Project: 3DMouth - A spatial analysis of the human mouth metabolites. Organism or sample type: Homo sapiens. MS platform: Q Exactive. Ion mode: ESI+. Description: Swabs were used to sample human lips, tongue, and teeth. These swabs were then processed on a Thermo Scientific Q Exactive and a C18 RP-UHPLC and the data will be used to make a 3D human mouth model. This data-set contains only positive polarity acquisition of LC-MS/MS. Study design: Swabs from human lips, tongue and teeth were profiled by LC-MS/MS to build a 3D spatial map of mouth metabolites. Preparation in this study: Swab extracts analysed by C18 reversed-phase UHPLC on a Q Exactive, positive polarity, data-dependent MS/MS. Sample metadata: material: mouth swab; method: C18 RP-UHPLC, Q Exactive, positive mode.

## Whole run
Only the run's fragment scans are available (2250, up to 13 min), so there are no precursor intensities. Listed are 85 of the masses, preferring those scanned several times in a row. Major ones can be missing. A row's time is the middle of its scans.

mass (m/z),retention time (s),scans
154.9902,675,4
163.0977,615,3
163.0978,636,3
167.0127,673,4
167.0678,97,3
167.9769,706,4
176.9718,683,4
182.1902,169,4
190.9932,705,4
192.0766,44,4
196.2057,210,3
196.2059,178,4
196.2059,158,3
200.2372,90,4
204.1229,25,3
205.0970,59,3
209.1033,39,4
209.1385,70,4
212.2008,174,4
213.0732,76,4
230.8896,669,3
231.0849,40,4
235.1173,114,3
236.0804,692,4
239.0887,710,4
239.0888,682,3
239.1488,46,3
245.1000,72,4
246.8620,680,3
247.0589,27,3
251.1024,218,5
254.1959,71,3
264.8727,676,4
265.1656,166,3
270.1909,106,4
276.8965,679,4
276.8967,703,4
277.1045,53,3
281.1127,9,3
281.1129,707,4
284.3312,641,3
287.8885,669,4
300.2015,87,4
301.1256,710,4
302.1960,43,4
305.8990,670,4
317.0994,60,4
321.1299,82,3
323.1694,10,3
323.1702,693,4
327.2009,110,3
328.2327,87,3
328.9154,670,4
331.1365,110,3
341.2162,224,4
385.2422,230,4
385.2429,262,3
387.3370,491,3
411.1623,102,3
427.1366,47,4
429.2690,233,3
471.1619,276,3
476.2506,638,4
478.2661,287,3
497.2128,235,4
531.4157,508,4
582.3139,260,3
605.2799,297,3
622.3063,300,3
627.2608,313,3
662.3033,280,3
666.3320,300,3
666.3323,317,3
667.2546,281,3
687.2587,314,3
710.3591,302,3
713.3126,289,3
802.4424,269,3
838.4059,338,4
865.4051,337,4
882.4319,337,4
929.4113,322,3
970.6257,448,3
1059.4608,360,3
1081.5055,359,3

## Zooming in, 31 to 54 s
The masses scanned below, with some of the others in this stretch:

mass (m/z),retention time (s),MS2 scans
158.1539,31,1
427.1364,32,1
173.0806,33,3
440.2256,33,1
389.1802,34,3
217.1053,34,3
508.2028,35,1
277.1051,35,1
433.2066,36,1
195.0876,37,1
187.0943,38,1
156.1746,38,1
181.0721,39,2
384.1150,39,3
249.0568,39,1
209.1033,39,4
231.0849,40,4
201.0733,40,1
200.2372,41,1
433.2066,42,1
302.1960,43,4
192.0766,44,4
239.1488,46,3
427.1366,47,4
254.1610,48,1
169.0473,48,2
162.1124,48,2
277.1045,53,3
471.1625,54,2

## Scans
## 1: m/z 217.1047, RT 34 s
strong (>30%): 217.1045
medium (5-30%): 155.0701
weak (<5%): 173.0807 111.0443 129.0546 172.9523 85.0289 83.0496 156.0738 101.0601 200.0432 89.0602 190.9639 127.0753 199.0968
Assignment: Formula candidates: C8H18NaO5+, score 0.56. If right, neutral C8H18O5, [M+Na]+. Under C8H18NaO5+: assigned ions: 129.0546 C6H9O3+, 127.0753 C7H11O2+, 111.0443 C6H7O2+, 101.0601 C5H9O2+, 89.0602 C4H9O2+, 85.0289 C4H5O2+, 83.0496 C5H7O+.

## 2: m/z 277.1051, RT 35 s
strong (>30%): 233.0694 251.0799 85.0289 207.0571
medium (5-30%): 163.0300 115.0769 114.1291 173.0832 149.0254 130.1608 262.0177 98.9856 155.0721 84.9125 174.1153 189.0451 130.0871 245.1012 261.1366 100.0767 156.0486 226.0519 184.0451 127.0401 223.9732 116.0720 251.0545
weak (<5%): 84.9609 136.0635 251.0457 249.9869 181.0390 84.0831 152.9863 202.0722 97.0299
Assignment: By mass alone: 130.0871 C6H12NO2+, 127.0401 C6H7O3+, 100.0767 C5H10NO+, 85.0289 C4H5O2+.

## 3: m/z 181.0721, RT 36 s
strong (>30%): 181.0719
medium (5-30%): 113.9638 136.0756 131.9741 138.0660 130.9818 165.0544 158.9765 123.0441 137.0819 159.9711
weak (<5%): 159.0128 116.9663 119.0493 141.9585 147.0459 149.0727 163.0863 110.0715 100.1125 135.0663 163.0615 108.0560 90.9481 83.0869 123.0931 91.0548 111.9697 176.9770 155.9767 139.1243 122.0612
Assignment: C7H9N4O2+; most likely C7H8N4O2 as [M+H]+. No structure assigned.

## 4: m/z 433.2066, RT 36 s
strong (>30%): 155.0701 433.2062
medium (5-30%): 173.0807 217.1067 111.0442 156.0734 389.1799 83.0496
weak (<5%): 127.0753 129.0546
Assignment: [M+H]+ of C20H32O10; best candidate, uncertain: 1,4,7,14,17,20-hexaoxacyclohexacosane-8,13,21,26-tetrone, O=C1CCCCC(=O)OCCOCCOC(=O)CCCCC(=O)OCCOCCO1.
Ranked candidates for C20H32O10 [M+H]+: 1,4,7,14,17,20-hexaoxacyclohexacosane-8,13,21,26-tetrone, O=C1CCCCC(=O)OCCOCCOC(=O)CCCCC(=O)OCCOCCO1 67%; something else 33%
Peak assignments: 433.2062 C20H33O10+ precursor; 389.1799 C18H29O9+ (loss of C2H4O); 217.1067 C10H17O5+; 129.0546 C6H9O3+; 127.0753 C7H11O2+; 111.0442 C6H7O2+; 83.0496 C5H7O+

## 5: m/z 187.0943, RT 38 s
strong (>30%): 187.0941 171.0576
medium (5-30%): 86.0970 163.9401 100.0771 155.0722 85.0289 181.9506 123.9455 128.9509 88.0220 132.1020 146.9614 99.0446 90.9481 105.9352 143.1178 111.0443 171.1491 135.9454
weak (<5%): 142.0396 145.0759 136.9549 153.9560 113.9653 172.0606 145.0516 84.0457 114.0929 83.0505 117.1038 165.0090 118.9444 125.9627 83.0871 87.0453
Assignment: Reads as inorganic or metal-containing ion. A better scan would help confirm this.

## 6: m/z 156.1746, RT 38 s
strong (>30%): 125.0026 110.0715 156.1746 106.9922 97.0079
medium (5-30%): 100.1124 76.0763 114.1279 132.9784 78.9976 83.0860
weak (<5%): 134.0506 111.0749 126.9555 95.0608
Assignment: Ion formula C10H22N+; adduct and structure open. Some main peaks are unassigned, so the spectrum may be mixed.

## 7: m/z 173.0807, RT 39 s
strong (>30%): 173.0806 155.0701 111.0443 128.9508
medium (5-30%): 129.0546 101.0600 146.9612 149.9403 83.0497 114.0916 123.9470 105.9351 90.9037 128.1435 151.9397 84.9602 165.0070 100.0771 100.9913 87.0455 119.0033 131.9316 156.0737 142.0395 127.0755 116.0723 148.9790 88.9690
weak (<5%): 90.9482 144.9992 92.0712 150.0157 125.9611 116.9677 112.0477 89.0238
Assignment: Ion formula C8H13O4+; adduct and structure open. Possibly formed in the source.

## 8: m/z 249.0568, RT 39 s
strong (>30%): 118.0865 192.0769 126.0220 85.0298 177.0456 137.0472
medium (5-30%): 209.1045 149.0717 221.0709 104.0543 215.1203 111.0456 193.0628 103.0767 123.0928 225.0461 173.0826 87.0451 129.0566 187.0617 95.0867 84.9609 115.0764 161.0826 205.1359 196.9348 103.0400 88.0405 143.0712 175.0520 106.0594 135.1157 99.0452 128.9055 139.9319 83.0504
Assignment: By mass alone: 143.0712 C7H11O3+, 123.0928 C7H11N2+, 115.0764 C6H11O2+, 103.0400 C4H7O3+, 99.0452 C5H7O2+, 95.0867 C7H11+, 87.0451 C4H7O2+.

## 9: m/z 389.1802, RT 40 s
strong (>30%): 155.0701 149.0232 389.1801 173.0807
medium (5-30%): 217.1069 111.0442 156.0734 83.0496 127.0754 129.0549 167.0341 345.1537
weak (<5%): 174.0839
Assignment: [M+H]+ of C18H28O9; best candidate, uncertain: 1,4,7,14,17-pentaoxacyclotricosane-8,13,18,23-tetrone, O=C1CCCCC(=O)OCCOC(=O)CCCCC(=O)OCCOCCO1.
Ranked candidates for C18H28O9 [M+H]+: 1,4,7,14,17-pentaoxacyclotricosane-8,13,18,23-tetrone, O=C1CCCCC(=O)OCCOC(=O)CCCCC(=O)OCCOCCO1 65%; something else 35%
Peak assignments: 389.1801 C18H29O9+ precursor; 345.1537 C16H25O8+ (loss of C2H4O); 217.1069 C10H17O5+; 167.0341 C8H7O4+; 149.0232 C8H5O3+; 129.0549 C6H9O3+; 127.0754 C7H11O2+; 111.0442 C6H7O2+; 83.0496 C5H7O+

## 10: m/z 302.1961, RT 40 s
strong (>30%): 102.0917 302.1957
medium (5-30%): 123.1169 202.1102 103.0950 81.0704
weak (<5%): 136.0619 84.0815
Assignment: [M+H]+ of C15H27NO5; best candidate, uncertain: CC1(C)CC(OC(=O)CCC(=O)O)CC(C)(C)N1CCO.
Ranked candidates for C15H27NO5 [M+H]+: CC1(C)CC(OC(=O)CCC(=O)O)CC(C)(C)N1CCO 65%; CC1(C)CC(O)CC(C)(C)N1CCOC(=O)CCC(=O)O 5%; CCON1C(C)(C)CC(OC(=O)CCC(=O)O)CC1(C)C 4%; CC(O)N1C(C)(C)CC(OC(=O)CCC(=O)O)CC1(C)C 3%; something else 23%
Peak assignments: 302.1957 C15H28NO5+ precursor; 123.1169 C9H15+; 102.0917 C5H12NO+; 84.0815 C5H10N+; 81.0704 C6H9+

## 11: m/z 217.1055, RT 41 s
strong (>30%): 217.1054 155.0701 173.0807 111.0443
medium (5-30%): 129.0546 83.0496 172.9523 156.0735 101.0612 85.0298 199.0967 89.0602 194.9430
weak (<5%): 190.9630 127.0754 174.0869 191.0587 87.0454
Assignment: By mass alone: 89.0602 C4H9O2+.

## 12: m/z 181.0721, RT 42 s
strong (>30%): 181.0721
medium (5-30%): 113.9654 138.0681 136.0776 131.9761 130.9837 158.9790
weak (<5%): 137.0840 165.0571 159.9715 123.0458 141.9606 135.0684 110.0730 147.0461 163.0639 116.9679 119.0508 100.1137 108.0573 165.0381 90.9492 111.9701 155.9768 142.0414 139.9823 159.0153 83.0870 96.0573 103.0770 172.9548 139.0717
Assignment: Best ion formula, uncertain: C7H9N4O2+. A better scan would help confirm this.

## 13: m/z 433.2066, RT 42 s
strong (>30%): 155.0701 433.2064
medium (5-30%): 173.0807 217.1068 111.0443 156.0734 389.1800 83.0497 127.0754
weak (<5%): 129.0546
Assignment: [M+H]+ of C20H32O10; best candidate, uncertain: 1,4,7,14,17,20-hexaoxacyclohexacosane-8,13,21,26-tetrone, O=C1CCCCC(=O)OCCOCCOC(=O)CCCCC(=O)OCCOCCO1. Likely class: Carboxylic acids and derivatives.
Ranked candidates for C20H32O10 [M+H]+: 1,4,7,14,17,20-hexaoxacyclohexacosane-8,13,21,26-tetrone, O=C1CCCCC(=O)OCCOCCOC(=O)CCCCC(=O)OCCOCCO1 67%; something else 33%
Peak assignments: 433.2064 C20H33O10+ precursor; 389.1800 C18H29O9+ (loss of C2H4O); 217.1068 C10H17O5+; 129.0546 C6H9O3+; 127.0754 C7H11O2+; 111.0443 C6H7O2+; 83.0497 C5H7O+

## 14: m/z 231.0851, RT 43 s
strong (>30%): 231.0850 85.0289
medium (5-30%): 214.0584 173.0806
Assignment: C9H12N4NaO2+; most likely C9H12N4O2 as [M+Na]+. No structure assigned. A better scan would help confirm this.
Peak assignments: 231.0850 C9H12N4NaO2+ precursor; 214.0584 C9H9N3NaO2+ (loss of NH3); 85.0289 C4H5O2+

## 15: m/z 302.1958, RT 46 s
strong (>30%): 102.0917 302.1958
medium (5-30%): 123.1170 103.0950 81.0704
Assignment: [M+H]+ of C15H27NO5; best candidate, uncertain: CC1(C)CC(OC(=O)CCC(=O)O)CC(C)(C)N1CCO.
Ranked candidates for C15H27NO5 [M+H]+: CC1(C)CC(OC(=O)CCC(=O)O)CC(C)(C)N1CCO 66%; CC1(C)CC(O)CC(C)(C)N1CCOC(=O)CCC(=O)O 5%; CCON1C(C)(C)CC(OC(=O)CCC(=O)O)CC1(C)C 4%; CC(O)N1C(C)(C)CC(OC(=O)CCC(=O)O)CC1(C)C 3%; something else 22%
Peak assignments: 302.1958 C15H28NO5+ precursor; 123.1170 C9H15+; 102.0917 C5H12NO+; 81.0704 C6H9+

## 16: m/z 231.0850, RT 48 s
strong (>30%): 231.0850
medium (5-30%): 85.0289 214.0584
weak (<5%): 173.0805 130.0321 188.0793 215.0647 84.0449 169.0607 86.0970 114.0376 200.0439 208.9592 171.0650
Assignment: C9H12N4NaO2+; most likely C9H12N4O2 as [M+Na]+. No structure assigned. A better scan would help confirm this.
Peak assignments: 231.0850 C9H12N4NaO2+ precursor; 214.0584 C9H9N3NaO2+ (loss of NH3); 200.0439 C8H7N3NaO2+ (loss of CH5N); 188.0793 C8H11N3NaO+ (loss of HNCO); 171.0650 C7H8N4Na+ (loss of C2H4O2); 85.0289 C4H5O2+; 84.0449 C4H6NO+

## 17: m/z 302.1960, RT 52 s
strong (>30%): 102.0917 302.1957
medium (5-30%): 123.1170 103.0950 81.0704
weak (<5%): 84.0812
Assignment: [M+H]+ of C15H27NO5; best candidate, uncertain: CC1(C)CC(OC(=O)CCC(=O)O)CC(C)(C)N1CCO.
Ranked candidates for C15H27NO5 [M+H]+: CC1(C)CC(OC(=O)CCC(=O)O)CC(C)(C)N1CCO 66%; CC1(C)CC(O)CC(C)(C)N1CCOC(=O)CCC(=O)O 5%; CCON1C(C)(C)CC(OC(=O)CCC(=O)O)CC1(C)C 4%; CC(O)N1C(C)(C)CC(OC(=O)CCC(=O)O)CC1(C)C 3%; something else 22%
Peak assignments: 302.1957 C15H28NO5+ precursor; 123.1170 C9H15+; 102.0917 C5H12NO+; 84.0812 C5H10N+; 81.0704 C6H9+

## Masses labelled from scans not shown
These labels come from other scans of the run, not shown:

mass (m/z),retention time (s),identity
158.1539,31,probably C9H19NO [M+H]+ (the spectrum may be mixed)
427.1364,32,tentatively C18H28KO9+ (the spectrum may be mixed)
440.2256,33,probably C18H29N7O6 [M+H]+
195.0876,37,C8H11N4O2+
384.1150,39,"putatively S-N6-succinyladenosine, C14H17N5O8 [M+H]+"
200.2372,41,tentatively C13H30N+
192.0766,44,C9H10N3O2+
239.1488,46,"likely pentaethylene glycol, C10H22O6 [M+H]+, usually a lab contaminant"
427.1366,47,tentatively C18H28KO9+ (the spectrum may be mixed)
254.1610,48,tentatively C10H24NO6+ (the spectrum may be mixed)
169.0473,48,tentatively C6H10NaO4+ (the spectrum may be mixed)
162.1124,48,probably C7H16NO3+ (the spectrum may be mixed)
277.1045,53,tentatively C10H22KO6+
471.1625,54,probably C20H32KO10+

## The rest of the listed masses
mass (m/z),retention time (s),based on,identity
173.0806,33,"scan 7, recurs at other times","probably C8H13O4+ (perhaps background, or a peak's tail)"
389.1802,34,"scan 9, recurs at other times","tentatively 1,4,7,14,17-pentaoxacyclotricosane-8,13,18,23-tetrone, C18H28O9 [M+H]+, usually a lab contaminant (perhaps background, or a peak's tail)"
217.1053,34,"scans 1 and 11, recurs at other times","unknown (perhaps background, or a peak's tail)"
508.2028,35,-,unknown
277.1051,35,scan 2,unknown
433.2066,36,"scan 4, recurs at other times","tentatively 1,4,7,14,17,20-hexaoxacyclohexacosane-8,13,21,26-tetrone, C20H32O10 [M+H]+, usually a lab contaminant (perhaps background, or a peak's tail)"
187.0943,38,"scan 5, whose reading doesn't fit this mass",unknown
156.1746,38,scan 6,probably C10H22N+ (the spectrum may be mixed)
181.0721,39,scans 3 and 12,probably C7H8N4O2 [M+H]+
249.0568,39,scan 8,unknown
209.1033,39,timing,probably [M+H]+ of the molecule that gives 231.0849 (C9H12N4O2)
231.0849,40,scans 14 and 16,probably C9H12N4O2 [M+Na]+
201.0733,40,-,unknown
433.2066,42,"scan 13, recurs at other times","tentatively 1,4,7,14,17,20-hexaoxacyclohexacosane-8,13,21,26-tetrone, C20H32O10 [M+H]+, usually a lab contaminant (perhaps background, or a peak's tail)"
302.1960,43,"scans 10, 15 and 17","tentatively CC1(C)CC(OC(=O)CCC(=O)O)CC(C)(C)N1CCO, C15H27NO5 [M+H]+, usually a lab contaminant"

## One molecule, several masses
- At 40 s, 2 masses probably come from one molecule, C9H12N4O2: 231.0849 [M+Na]+ and 209.1033 [M+H]+.